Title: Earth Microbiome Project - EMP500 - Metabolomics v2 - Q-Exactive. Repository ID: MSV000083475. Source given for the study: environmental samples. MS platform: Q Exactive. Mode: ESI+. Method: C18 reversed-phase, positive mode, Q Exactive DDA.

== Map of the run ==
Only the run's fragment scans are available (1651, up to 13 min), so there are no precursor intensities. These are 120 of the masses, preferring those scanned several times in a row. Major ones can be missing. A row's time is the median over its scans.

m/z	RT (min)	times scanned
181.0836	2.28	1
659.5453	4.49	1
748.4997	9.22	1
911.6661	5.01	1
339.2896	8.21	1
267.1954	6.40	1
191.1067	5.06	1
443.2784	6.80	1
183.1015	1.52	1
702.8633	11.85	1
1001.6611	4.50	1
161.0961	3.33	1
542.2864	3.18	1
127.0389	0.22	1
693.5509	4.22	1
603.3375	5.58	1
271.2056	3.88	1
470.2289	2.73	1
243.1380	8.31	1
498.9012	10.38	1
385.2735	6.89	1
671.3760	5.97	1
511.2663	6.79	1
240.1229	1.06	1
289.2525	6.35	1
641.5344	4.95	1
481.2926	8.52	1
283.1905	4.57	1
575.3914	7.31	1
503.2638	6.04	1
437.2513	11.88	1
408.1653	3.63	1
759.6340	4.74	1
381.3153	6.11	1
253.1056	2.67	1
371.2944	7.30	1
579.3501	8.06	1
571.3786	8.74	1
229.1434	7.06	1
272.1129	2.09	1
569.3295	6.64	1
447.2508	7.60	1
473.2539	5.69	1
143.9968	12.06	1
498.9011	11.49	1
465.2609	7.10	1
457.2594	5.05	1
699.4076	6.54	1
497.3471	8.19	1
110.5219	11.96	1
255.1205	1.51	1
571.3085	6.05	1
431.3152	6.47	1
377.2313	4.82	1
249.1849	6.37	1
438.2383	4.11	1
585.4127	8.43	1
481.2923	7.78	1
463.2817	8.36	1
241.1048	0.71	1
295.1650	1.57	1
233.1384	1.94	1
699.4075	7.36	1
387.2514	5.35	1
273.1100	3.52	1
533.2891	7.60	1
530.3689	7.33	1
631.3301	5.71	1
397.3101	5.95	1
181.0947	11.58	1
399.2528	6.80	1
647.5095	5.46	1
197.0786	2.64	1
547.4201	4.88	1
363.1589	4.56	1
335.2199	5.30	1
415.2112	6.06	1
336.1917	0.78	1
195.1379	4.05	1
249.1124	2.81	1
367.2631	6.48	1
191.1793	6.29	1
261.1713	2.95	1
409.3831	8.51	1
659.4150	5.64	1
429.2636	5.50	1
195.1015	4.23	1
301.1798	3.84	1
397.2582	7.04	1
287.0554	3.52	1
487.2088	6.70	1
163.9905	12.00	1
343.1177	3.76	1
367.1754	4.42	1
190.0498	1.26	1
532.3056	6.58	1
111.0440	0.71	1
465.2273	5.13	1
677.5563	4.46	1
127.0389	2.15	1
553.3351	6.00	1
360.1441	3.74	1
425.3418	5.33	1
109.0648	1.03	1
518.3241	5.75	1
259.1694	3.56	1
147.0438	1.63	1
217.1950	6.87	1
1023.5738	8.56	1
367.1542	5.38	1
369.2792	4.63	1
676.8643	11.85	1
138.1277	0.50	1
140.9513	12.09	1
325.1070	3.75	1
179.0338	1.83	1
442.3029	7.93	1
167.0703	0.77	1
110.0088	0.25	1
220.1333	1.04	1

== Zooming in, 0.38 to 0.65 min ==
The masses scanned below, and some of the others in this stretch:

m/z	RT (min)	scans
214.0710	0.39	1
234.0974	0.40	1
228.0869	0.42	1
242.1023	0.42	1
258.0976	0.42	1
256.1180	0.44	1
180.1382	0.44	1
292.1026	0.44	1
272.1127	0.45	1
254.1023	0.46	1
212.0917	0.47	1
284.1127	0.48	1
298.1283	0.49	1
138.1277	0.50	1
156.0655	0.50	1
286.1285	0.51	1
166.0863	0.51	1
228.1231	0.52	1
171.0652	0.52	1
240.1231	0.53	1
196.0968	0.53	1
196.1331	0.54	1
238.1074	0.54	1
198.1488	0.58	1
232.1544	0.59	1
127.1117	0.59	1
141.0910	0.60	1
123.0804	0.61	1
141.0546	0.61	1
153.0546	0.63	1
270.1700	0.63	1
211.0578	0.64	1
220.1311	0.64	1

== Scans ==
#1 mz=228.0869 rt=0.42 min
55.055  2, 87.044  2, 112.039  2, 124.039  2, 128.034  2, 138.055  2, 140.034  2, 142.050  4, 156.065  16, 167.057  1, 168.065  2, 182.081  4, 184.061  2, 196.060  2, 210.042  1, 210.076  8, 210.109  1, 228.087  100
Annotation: Ion C10H14NO5+, likely [M+H]+ of C10H13NO5; structure open.
Peak assignments:
- m/z 55.055 C4H7+
- m/z 87.044 C4H7O2+
- m/z 112.039 C5H6NO2+
- m/z 124.039 C6H6NO2+
- m/z 128.034 C5H6NO3+
- m/z 138.055 C7H8NO2+ (C3H6O3 lost)
- m/z 140.034 C6H6NO3+ (C4H8O2 lost)
- m/z 142.050 C6H8NO3+ (C4H6O2 lost)
- m/z 156.065 C7H10NO3+ (C3H4O2 lost)
- m/z 168.065 C8H10NO3+ (C2H4O2 lost)
- m/z 182.081 C9H12NO3+ (CH2O2 lost)
- m/z 184.061 C8H10NO4+ (C2H4O lost)
- m/z 196.060 C9H10NO4+ (CH4O lost)
- m/z 210.076 C10H12NO4+ (H2O lost)
- m/z 228.087 precursor

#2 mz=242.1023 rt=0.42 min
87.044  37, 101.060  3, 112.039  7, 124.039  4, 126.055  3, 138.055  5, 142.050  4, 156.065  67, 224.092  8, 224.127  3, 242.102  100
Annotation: The ion is C11H16NO5+.
Peak assignments:
- m/z 87.044 C4H7O2+
- m/z 101.060 C5H9O2+
- m/z 112.039 C5H6NO2+
- m/z 124.039 C6H6NO2+
- m/z 126.055 C6H8NO2+
- m/z 138.055 C7H8NO2+
- m/z 142.050 C6H8NO3+
- m/z 156.065 C7H10NO3+ (C4H6O2 lost)
- m/z 224.092 C11H14NO4+ (H2O lost)
- m/z 242.102 precursor

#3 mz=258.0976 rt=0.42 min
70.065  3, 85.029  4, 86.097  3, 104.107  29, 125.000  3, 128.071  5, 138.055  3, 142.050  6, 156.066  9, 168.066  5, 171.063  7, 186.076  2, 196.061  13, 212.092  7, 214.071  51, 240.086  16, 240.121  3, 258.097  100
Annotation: Tentative composition C11H16NO6+. Another ion of the same compound would help confirm this.
Peak assignments:
- m/z 70.065 C4H8N+
- m/z 85.029 C4H5O2+
- m/z 86.097 C5H12N+
- m/z 128.071 C6H10NO2+
- m/z 138.055 C7H8NO2+
- m/z 142.050 C6H8NO3+
- m/z 156.066 C7H10NO3+
- m/z 168.066 C8H10NO3+ (C3H6O3 lost)
- m/z 186.076 C8H12NO4+ (C3H4O2 lost)
- m/z 196.061 C9H10NO4+ (C2H6O2 lost)
- m/z 212.092 C10H14NO4+ (CH2O2 lost)
- m/z 214.071 C9H12NO5+ (C2H4O lost)
- m/z 240.086 C11H14NO5+ (H2O lost)
- m/z 258.097 precursor

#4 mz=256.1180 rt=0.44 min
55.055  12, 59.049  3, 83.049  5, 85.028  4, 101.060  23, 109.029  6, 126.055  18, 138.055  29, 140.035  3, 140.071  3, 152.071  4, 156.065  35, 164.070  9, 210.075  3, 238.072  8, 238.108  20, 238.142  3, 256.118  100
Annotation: The ion is C12H18NO5+.
Peak assignments:
- m/z 55.055 C4H7+
- m/z 59.049 C3H7O+
- m/z 83.049 C5H7O+
- m/z 85.028 C4H5O2+
- m/z 101.060 C5H9O2+
- m/z 109.029 C6H5O2+
- m/z 126.055 C6H8NO2+
- m/z 138.055 C7H8NO2+
- m/z 140.035 C6H6NO3+
- m/z 140.071 C7H10NO2+
- m/z 152.071 C8H10NO2+
- m/z 156.065 C7H10NO3+
- m/z 164.070 C9H10NO2+ (C3H8O3 lost)
- m/z 238.108 C12H16NO4+ (H2O lost)
- m/z 256.118 precursor

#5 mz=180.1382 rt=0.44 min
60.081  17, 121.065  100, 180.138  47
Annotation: Candicine, C11H18NO, [M]+, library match (level 2). SMILES c1(CC[N+](C)(C)C)ccc(O)cc1 Regioisomers cannot be ruled out by MS2.
Peak assignments:
- m/z 60.081 C3H10N+ protonated trimethylamine
- m/z 121.065 C8H9O+ from *CCc1ccc(O)cc1
- m/z 180.138 precursor

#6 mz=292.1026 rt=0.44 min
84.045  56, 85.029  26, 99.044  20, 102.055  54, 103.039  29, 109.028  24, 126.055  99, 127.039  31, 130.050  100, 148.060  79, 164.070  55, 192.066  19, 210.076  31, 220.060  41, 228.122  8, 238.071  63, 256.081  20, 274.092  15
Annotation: The ion is C11H18NO8+. Likely class: Carboxylic acids and derivatives.
Peak assignments:
- m/z 84.045 C4H6NO+
- m/z 85.029 C4H5O2+
- m/z 99.044 C5H7O2+
- m/z 102.055 C4H8NO2+
- m/z 103.039 C4H7O3+
- m/z 109.028 C6H5O2+
- m/z 126.055 C6H8NO2+
- m/z 127.039 C6H7O3+
- m/z 130.050 C5H8NO3+
- m/z 148.060 C5H10NO4+
- m/z 164.070 C9H10NO2+
- m/z 192.066 C10H10NO3+
- m/z 210.076 C10H12NO4+
- m/z 220.060 C11H10NO4+
- m/z 238.071 C11H12NO5+ (3 H2O lost)
- m/z 256.081 C11H14NO6+ (2 H2O lost)
- m/z 274.092 C11H16NO7+ (H2O lost)

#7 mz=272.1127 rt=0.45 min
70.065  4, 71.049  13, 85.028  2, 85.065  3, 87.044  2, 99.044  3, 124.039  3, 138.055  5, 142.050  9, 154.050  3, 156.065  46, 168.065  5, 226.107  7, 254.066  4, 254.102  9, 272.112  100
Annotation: The ion is C12H18NO6+.
Peak assignments:
- m/z 70.065 C4H8N+
- m/z 71.049 C4H7O+
- m/z 85.028 C4H5O2+
- m/z 85.065 C5H9O+
- m/z 87.044 C4H7O2+
- m/z 99.044 C5H7O2+
- m/z 124.039 C6H6NO2+
- m/z 138.055 C7H8NO2+
- m/z 142.050 C6H8NO3+
- m/z 154.050 C7H8NO3+
- m/z 156.065 C7H10NO3+
- m/z 168.065 C8H10NO3+
- m/z 226.107 C11H16NO4+ (CH2O2 lost)
- m/z 254.102 C12H16NO5+ (H2O lost)
- m/z 272.112 precursor

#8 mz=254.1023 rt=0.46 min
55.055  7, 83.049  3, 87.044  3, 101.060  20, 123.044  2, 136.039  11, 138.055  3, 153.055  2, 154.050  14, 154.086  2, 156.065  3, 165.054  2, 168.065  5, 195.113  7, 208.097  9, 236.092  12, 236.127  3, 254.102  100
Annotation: The ion is C12H16NO5+.
Peak assignments:
- m/z 55.055 C4H7+
- m/z 83.049 C5H7O+
- m/z 87.044 C4H7O2+
- m/z 101.060 C5H9O2+
- m/z 123.044 C7H7O2+
- m/z 136.039 C7H6NO2+
- m/z 138.055 C7H8NO2+
- m/z 153.055 C8H9O3+
- m/z 154.050 C7H8NO3+
- m/z 154.086 C8H12NO2+
- m/z 156.065 C7H10NO3+ (C5H6O2 lost)
- m/z 165.054 C9H9O3+ (C3H7NO2 lost)
- m/z 168.065 C8H10NO3+ (C4H6O2 lost)
- m/z 208.097 C11H14NO3+ (CH2O2 lost)
- m/z 236.092 C12H14NO4+ (H2O lost)
- m/z 254.102 precursor

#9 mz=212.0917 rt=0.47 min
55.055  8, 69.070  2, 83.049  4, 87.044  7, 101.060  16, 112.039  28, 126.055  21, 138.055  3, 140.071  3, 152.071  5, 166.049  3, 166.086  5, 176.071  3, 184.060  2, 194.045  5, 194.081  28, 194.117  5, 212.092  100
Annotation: Ion C10H14NO4+, likely [M+H]+ of C10H13NO4; structure open.
Peak assignments:
- m/z 55.055 C4H7+
- m/z 69.070 C5H9+
- m/z 83.049 C5H7O+
- m/z 87.044 C4H7O2+
- m/z 101.060 C5H9O2+
- m/z 112.039 C5H6NO2+
- m/z 126.055 C6H8NO2+ (C4H6O2 lost)
- m/z 138.055 C7H8NO2+ (C3H6O2 lost)
- m/z 140.071 C7H10NO2+ (C3H4O2 lost)
- m/z 152.071 C8H10NO2+ (C2H4O2 lost)
- m/z 166.049 C8H8NO3+ (C2H6O lost)
- m/z 166.086 C9H12NO2+ (CH2O2 lost)
- m/z 176.071 C10H10NO2+ (2 H2O lost)
- m/z 184.060 C8H10NO4+ (C2H4 lost)
- m/z 194.081 C10H12NO3+ (H2O lost)
- m/z 212.092 precursor

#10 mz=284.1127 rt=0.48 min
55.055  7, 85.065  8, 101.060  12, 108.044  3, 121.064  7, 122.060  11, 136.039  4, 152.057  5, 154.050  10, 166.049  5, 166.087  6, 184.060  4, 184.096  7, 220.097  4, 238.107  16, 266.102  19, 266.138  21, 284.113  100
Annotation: The ion is C13H18NO6+.
Peak assignments:
- m/z 55.055 C4H7+
- m/z 85.065 C5H9O+
- m/z 101.060 C5H9O2+
- m/z 108.044 C6H6NO+
- m/z 121.064 C8H9O+
- m/z 122.060 C7H8NO+
- m/z 136.039 C7H6NO2+
- m/z 154.050 C7H8NO3+
- m/z 166.049 C8H8NO3+
- m/z 166.087 C9H12NO2+
- m/z 184.060 C8H10NO4+
- m/z 184.096 C9H14NO3+
- m/z 220.097 C12H14NO3+ (CH2O2 + H2O lost)
- m/z 238.107 C12H16NO4+ (CH2O2 lost)
- m/z 266.102 C13H16NO5+ (H2O lost)
- m/z 284.113 precursor

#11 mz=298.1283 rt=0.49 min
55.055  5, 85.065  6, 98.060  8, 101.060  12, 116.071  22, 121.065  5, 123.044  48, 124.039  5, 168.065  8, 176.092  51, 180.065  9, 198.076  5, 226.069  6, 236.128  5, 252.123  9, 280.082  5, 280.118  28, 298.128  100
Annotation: Ion C14H20NO6+, likely [M+H]+ of C14H19NO6; structure open.
Peak assignments:
- m/z 55.055 C4H7+
- m/z 85.065 C5H9O+
- m/z 98.060 C5H8NO+
- m/z 101.060 C5H9O2+
- m/z 116.071 C5H10NO2+
- m/z 121.065 C8H9O+
- m/z 123.044 C7H7O2+
- m/z 124.039 C6H6NO2+
- m/z 168.065 C8H10NO3+
- m/z 176.092 C7H14NO4+
- m/z 180.065 C9H10NO3+
- m/z 198.076 C9H12NO4+
- m/z 236.128 C13H18NO3+ (CH2O3 lost)
- m/z 252.123 C13H18NO4+ (CH2O2 lost)
- m/z 280.118 C14H18NO5+ (H2O lost)
- m/z 298.128 precursor
Structure candidates for C14H19NO6 [M+H]+, most likely first:
- O=C(O)CCCC(NCCc1ccc(O)c(O)c1)C(=O)O (0.19)
- CC(C)C(NC(Cc1ccc(O)c(O)c1)C(=O)O)C(=O)O (0.13)
- O=C(O)CCCCNC(Cc1ccc(O)c(O)c1)C(=O)O (in silico) (0.05)
- none of these (0.63)

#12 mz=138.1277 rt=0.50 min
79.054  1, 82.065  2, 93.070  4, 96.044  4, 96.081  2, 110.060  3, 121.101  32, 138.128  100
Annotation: The ion is C9H16N+.
Peak assignments:
- m/z 79.054 C6H7+ (C3H9N lost)
- m/z 82.065 C5H8N+ (C4H8 lost)
- m/z 93.070 C7H9+ (C2H7N lost)
- m/z 96.081 C6H10N+ (C3H6 lost)
- m/z 138.128 precursor

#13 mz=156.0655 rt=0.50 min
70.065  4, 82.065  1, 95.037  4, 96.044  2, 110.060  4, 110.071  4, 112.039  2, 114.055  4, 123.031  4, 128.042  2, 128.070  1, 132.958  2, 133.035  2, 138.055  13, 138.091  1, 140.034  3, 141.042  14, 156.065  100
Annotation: The ion is C7H10NO3+.
Peak assignments:
- m/z 70.065 C4H8N+ (C3H2O3 lost)
- m/z 82.065 C5H8N+ (C2H2O3 lost)
- m/z 95.037 C5H5NO+•
- m/z 96.044 C5H6NO+ (C2H4O2 lost)
- m/z 110.060 C6H8NO+ (CH2O2 lost)
- m/z 112.039 C5H6NO2+ (C2H4O lost)
- m/z 114.055 C5H8NO2+ (C2H2O lost)
- m/z 123.031 C6H5NO2+•
- m/z 128.070 C6H10NO2+ (CO lost)
- m/z 138.055 C7H8NO2+ (H2O lost)
- m/z 140.034 C6H6NO3+ (CH4 lost)
- m/z 141.042 C6H7NO3+•
- m/z 156.065 precursor

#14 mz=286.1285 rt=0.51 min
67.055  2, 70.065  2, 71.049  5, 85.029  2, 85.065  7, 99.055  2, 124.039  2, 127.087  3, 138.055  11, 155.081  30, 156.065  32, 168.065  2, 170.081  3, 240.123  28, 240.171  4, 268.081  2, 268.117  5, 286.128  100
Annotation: Ion C13H20NO6+, likely [M+H]+ of C13H19NO6; structure open.
Peak assignments:
- m/z 67.055 C5H7+
- m/z 70.065 C4H8N+
- m/z 71.049 C4H7O+
- m/z 85.029 C4H5O2+
- m/z 85.065 C5H9O+
- m/z 124.039 C6H6NO2+
- m/z 138.055 C7H8NO2+
- m/z 156.065 C7H10NO3+
- m/z 168.065 C8H10NO3+
- m/z 170.081 C8H12NO3+
- m/z 240.123 C12H18NO4+ (CH2O2 lost)
- m/z 268.117 C13H18NO5+ (H2O lost)
- m/z 286.128 precursor

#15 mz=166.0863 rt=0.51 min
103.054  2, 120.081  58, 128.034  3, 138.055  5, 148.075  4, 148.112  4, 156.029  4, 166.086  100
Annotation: The ion is C9H12NO2+.
Peak assignments:
- m/z 103.054 C8H7+ (CH5NO2 lost)
- m/z 120.081 C8H10N+ (CH2O2 lost)
- m/z 138.055 C7H8NO2+ (C2H4 lost)
- m/z 148.075 C9H10NO+ (H2O lost)
- m/z 166.086 precursor

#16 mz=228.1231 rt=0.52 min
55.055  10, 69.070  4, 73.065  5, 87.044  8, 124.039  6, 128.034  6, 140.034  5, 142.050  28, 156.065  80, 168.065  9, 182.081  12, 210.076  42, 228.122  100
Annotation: The ion is C11H18NO4+.
Peak assignments:
- m/z 55.055 C4H7+
- m/z 69.070 C5H9+
- m/z 73.065 C4H9O+
- m/z 87.044 C4H7O2+
- m/z 124.039 C6H6NO2+
- m/z 128.034 C5H6NO3+
- m/z 140.034 C6H6NO3+ (C5H12O lost)
- m/z 142.050 C6H8NO3+ (C5H10O lost)
- m/z 156.065 C7H10NO3+ (C4H8O lost)
- m/z 168.065 C8H10NO3+ (C3H8O lost)
- m/z 182.081 C9H12NO3+ (C2H6O lost)
- m/z 228.122 precursor

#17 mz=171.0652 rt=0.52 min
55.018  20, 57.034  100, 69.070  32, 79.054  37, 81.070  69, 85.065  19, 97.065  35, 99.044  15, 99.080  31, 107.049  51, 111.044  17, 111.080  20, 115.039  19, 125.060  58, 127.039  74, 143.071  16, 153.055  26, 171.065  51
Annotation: The ion is C8H11O4+.
Peak assignments:
- m/z 55.018 C3H3O+
- m/z 57.034 C3H5O+
- m/z 69.070 C5H9+
- m/z 79.054 C6H7+ (C2H4O4 lost)
- m/z 81.070 C6H9+ (C2H2O4 lost)
- m/z 85.065 C5H9O+ (C3H2O3 lost)
- m/z 97.065 C6H9O+ (C2H2O3 lost)
- m/z 99.044 C5H7O2+ (C3H4O2 lost)
- m/z 99.080 C6H11O+ (C2O3 lost)
- m/z 107.049 C7H7O+ (CH2O2 + H2O lost)
- m/z 111.044 C6H7O2+ (C2H4O2 lost)
- m/z 115.039 C5H7O3+ (C3H4O lost)
- m/z 125.060 C7H9O2+ (CH2O2 lost)
- m/z 127.039 C6H7O3+ (C2H4O lost)
- m/z 143.071 C7H11O3+ (CO lost)
- m/z 153.055 C8H9O3+ (H2O lost)
- m/z 171.065 precursor

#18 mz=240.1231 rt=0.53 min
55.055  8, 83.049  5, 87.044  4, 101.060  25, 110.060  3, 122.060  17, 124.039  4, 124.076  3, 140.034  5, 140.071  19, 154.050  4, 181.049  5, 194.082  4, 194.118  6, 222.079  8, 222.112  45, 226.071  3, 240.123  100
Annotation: The ion is C12H18NO4+.
Peak assignments:
- m/z 55.055 C4H7+
- m/z 83.049 C5H7O+
- m/z 87.044 C4H7O2+
- m/z 101.060 C5H9O2+
- m/z 110.060 C6H8NO+
- m/z 122.060 C7H8NO+
- m/z 124.039 C6H6NO2+
- m/z 124.076 C7H10NO+
- m/z 140.034 C6H6NO3+
- m/z 140.071 C7H10NO2+
- m/z 154.050 C7H8NO3+ (C5H10O lost)
- m/z 181.049 C9H9O4+ (C3H9N lost)
- m/z 194.082 C10H12NO3+ (C2H6O lost)
- m/z 194.118 C11H16NO2+ (CH2O2 lost)
- m/z 222.112 C12H16NO3+ (H2O lost)
- m/z 240.123 precursor

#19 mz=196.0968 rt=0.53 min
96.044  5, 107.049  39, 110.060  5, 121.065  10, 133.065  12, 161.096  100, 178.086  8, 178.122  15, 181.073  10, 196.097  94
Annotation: The ion is C10H14NO3+.

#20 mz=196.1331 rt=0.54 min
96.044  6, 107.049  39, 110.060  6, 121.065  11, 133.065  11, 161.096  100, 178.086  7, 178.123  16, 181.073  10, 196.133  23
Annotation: The ion is C11H18NO2+.
Peak assignments:
- m/z 96.044 C5H6NO+
- m/z 107.049 C7H7O+ (C4H11NO lost)
- m/z 110.060 C6H8NO+ (C5H10O lost)
- m/z 121.065 C8H9O+ (C3H9NO lost)
- m/z 133.065 C9H9O+
- m/z 161.096 C11H13O+ (H2O + NH3 lost)
- m/z 178.123 C11H16NO+ (H2O lost)
- m/z 196.133 precursor

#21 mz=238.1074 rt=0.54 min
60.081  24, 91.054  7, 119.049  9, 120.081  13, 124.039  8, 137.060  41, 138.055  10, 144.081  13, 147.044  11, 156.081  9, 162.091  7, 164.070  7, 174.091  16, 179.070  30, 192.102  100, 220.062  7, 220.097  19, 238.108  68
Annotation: The ion is C12H16NO4+.
Peak assignments:
- m/z 60.081 C3H10N+
- m/z 91.054 C7H7+
- m/z 119.049 C8H7O+
- m/z 120.081 C8H10N+
- m/z 124.039 C6H6NO2+
- m/z 137.060 C8H9O2+
- m/z 138.055 C7H8NO2+
- m/z 144.081 C10H10N+ (C2H6O4 lost)
- m/z 147.044 C9H7O2+ (C3H9NO2 lost)
- m/z 156.081 C11H10N+
- m/z 162.091 C10H12NO+ (C2H4O3 lost)
- m/z 164.070 C9H10NO2+ (C3H6O2 lost)
- m/z 174.091 C11H12NO+ (CH2O2 + H2O lost)
- m/z 179.070 C10H11O3+ (C2H5NO lost)
- m/z 192.102 C11H14NO2+ (CH2O2 lost)
- m/z 220.097 C12H14NO3+ (H2O lost)
- m/z 238.108 precursor

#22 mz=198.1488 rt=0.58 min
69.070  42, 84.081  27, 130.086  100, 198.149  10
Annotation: The ion is C11H20NO2+.
Peak assignments:
- m/z 69.070 C5H9+
- m/z 84.081 C5H10N+
- m/z 130.086 C6H12NO2+ (C5H8 lost)
- m/z 198.149 precursor

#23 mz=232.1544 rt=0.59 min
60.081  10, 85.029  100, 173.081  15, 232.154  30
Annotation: C11H22NO4, seen as [M]+: CAR 4:0.
Peak assignments:
- m/z 60.081 C3H10N+
- m/z 85.029 C4H5O2+
- m/z 173.081 C8H13O4+ (C3H9N lost)
- m/z 232.154 precursor

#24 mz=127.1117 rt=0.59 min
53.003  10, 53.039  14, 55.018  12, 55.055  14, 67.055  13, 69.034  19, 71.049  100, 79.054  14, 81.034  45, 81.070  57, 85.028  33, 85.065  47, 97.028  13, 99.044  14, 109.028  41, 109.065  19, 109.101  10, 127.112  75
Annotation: Ion C8H15O+, likely [M+H]+ of C8H14O; structure open.
Peak assignments:
- m/z 53.039 C4H5+ (C4H10O lost)
- m/z 55.018 C3H3O+ (C5H12 lost)
- m/z 55.055 C4H7+ (C4H8O lost)
- m/z 67.055 C5H7+ (C3H8O lost)
- m/z 69.034 C4H5O+ (C4H10 lost)
- m/z 71.049 C4H7O+ (C4H8 lost)
- m/z 79.054 C6H7+
- m/z 81.070 C6H9+ (C2H6O lost)
- m/z 85.065 C5H9O+ (C3H6 lost)
- m/z 109.101 C8H13+ (H2O lost)
- m/z 127.112 precursor
Structure candidates for C8H14O [M+H]+, most likely first:
- Oct-1-en-3-one, C=CC(=O)CCCCC (0.27)
- 3-ethenylhex-1-en-3-ol, C=CC(O)(C=C)CCC (0.05)
- octa-1,5-dien-4-ol, C=CCC(O)C=CCC (0.04)
- 4-methylhepta-1,6-dien-4-ol, C=CCC(C)(O)CC=C (0.04)
- none of these (0.60)

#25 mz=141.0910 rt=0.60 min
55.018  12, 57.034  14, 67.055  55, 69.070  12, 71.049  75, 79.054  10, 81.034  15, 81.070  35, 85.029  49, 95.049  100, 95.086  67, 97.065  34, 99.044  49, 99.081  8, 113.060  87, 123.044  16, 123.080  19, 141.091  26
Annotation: The ion is C8H13O2+.
Peak assignments:
- m/z 55.018 C3H3O+ (C5H10O lost)
- m/z 57.034 C3H5O+ (C5H8O lost)
- m/z 67.055 C5H7+ (C3H6O2 lost)
- m/z 69.070 C5H9+ (C3H4O2 lost)
- m/z 71.049 C4H7O+ (C4H6O lost)
- m/z 79.054 C6H7+ (C2H6O2 lost)
- m/z 81.034 C5H5O+ (C3H8O lost)
- m/z 81.070 C6H9+ (C2H4O2 lost)
- m/z 85.029 C4H5O2+ (C4H8 lost)
- m/z 95.049 C6H7O+ (C2H6O lost)
- m/z 95.086 C7H11+ (CH2O2 lost)
- m/z 97.065 C6H9O+ (C2H4O lost)
- m/z 99.044 C5H7O2+ (C3H6 lost)
- m/z 99.081 C6H11O+ (C2H2O lost)
- m/z 113.060 C6H9O2+ (C2H4 lost)
- m/z 123.080 C8H11O+ (H2O lost)
- m/z 141.091 precursor

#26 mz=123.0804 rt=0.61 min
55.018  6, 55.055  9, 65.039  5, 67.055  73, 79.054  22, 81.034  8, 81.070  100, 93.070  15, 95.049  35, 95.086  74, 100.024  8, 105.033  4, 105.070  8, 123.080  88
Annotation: The ion is C8H11O+.
Peak assignments:
- m/z 55.018 C3H3O+ (C5H8 lost)
- m/z 55.055 C4H7+ (C4H4O lost)
- m/z 65.039 C5H5+ (C3H6O lost)
- m/z 67.055 C5H7+ (C3H4O lost)
- m/z 79.054 C6H7+ (C2H4O lost)
- m/z 81.034 C5H5O+ (C3H6 lost)
- m/z 81.070 C6H9+ (C2H2O lost)
- m/z 93.070 C7H9+ (CH2O lost)
- m/z 95.049 C6H7O+ (C2H4 lost)
- m/z 95.086 C7H11+ (CO lost)
- m/z 105.070 C8H9+ (H2O lost)
- m/z 123.080 precursor

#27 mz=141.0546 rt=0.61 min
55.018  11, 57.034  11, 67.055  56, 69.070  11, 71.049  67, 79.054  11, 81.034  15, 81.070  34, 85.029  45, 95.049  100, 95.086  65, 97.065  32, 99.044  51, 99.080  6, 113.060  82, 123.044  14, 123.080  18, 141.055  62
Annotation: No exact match. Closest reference: 2-(hydroxymethyl)benzoic acid, O=C(O)c1ccccc1CO ([M+H]+ 153.0546), shifted by -12.0000 (-C). So [M+H]+ of C7H8O3. The scaffold is a hypothesis.
Peak assignments:
- m/z 55.018 C3H3O+ (C4H6O2 lost)
- m/z 57.034 C3H5O+ (C4H4O2 lost)
- m/z 67.055 C5H7+ (C2H2O3 lost)
- m/z 69.070 C5H9+ (C2O3 lost)
- m/z 71.049 C4H7O+ (C3H2O2 lost)
- m/z 79.054 C6H7+ (CH2O3 lost)
- m/z 81.034 C5H5O+ (C2H4O2 lost)
- m/z 85.029 C4H5O2+ (C3H4O lost)
- m/z 95.049 C6H7O+ (CH2O2 lost)
- m/z 97.065 C6H9O+ (CO2 lost)
- m/z 99.044 C5H7O2+ (C2H2O lost)
- m/z 113.060 C6H9O2+ (CO lost)
- m/z 123.044 C7H7O2+ (H2O lost)
- m/z 141.055 precursor

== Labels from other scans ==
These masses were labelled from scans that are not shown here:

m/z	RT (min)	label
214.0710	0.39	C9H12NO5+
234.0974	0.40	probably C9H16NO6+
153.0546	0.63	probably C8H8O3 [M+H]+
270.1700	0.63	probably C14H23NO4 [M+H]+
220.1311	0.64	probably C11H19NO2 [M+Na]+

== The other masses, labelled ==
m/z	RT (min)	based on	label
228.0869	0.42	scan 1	probably C10H13NO5 [M+H]+
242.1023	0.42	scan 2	C11H16NO5+
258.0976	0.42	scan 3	tentatively C11H16NO6+
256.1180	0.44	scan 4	C12H18NO5+
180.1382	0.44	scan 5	putatively Candicine, C11H18NO [M]+
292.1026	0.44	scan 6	C11H18NO8+
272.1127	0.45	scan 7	C12H18NO6+
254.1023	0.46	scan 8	C12H16NO5+
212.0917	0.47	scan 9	probably C10H13NO4 [M+H]+
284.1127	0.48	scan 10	C13H18NO6+
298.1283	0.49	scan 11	probably C14H19NO6 [M+H]+
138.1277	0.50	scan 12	C9H16N+
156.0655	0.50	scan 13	C7H10NO3+
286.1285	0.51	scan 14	probably C13H19NO6 [M+H]+
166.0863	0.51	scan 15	C9H12NO2+
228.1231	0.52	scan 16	C11H18NO4+
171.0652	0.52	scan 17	C8H11O4+
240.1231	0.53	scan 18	C12H18NO4+
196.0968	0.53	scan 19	probably C10H14NO3+
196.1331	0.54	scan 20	C11H18NO2+
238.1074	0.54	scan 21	C12H16NO4+
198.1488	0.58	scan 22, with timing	probably [M+H]+ of the molecule that gives 220.1311 (C11H19NO2)
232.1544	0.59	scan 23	putatively CAR 4:0, C11H22NO4 [M]+
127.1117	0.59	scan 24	probably C8H14O [M+H]+
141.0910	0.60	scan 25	C8H13O2+
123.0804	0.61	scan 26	C8H11O+
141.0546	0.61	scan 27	probably C7H8O3 [M+H]+
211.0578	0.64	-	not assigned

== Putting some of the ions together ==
- At 0.64 min, 2 masses probably come from one molecule, C11H19NO2: 220.1311 [M+Na]+ and 198.1488 [M+H]+.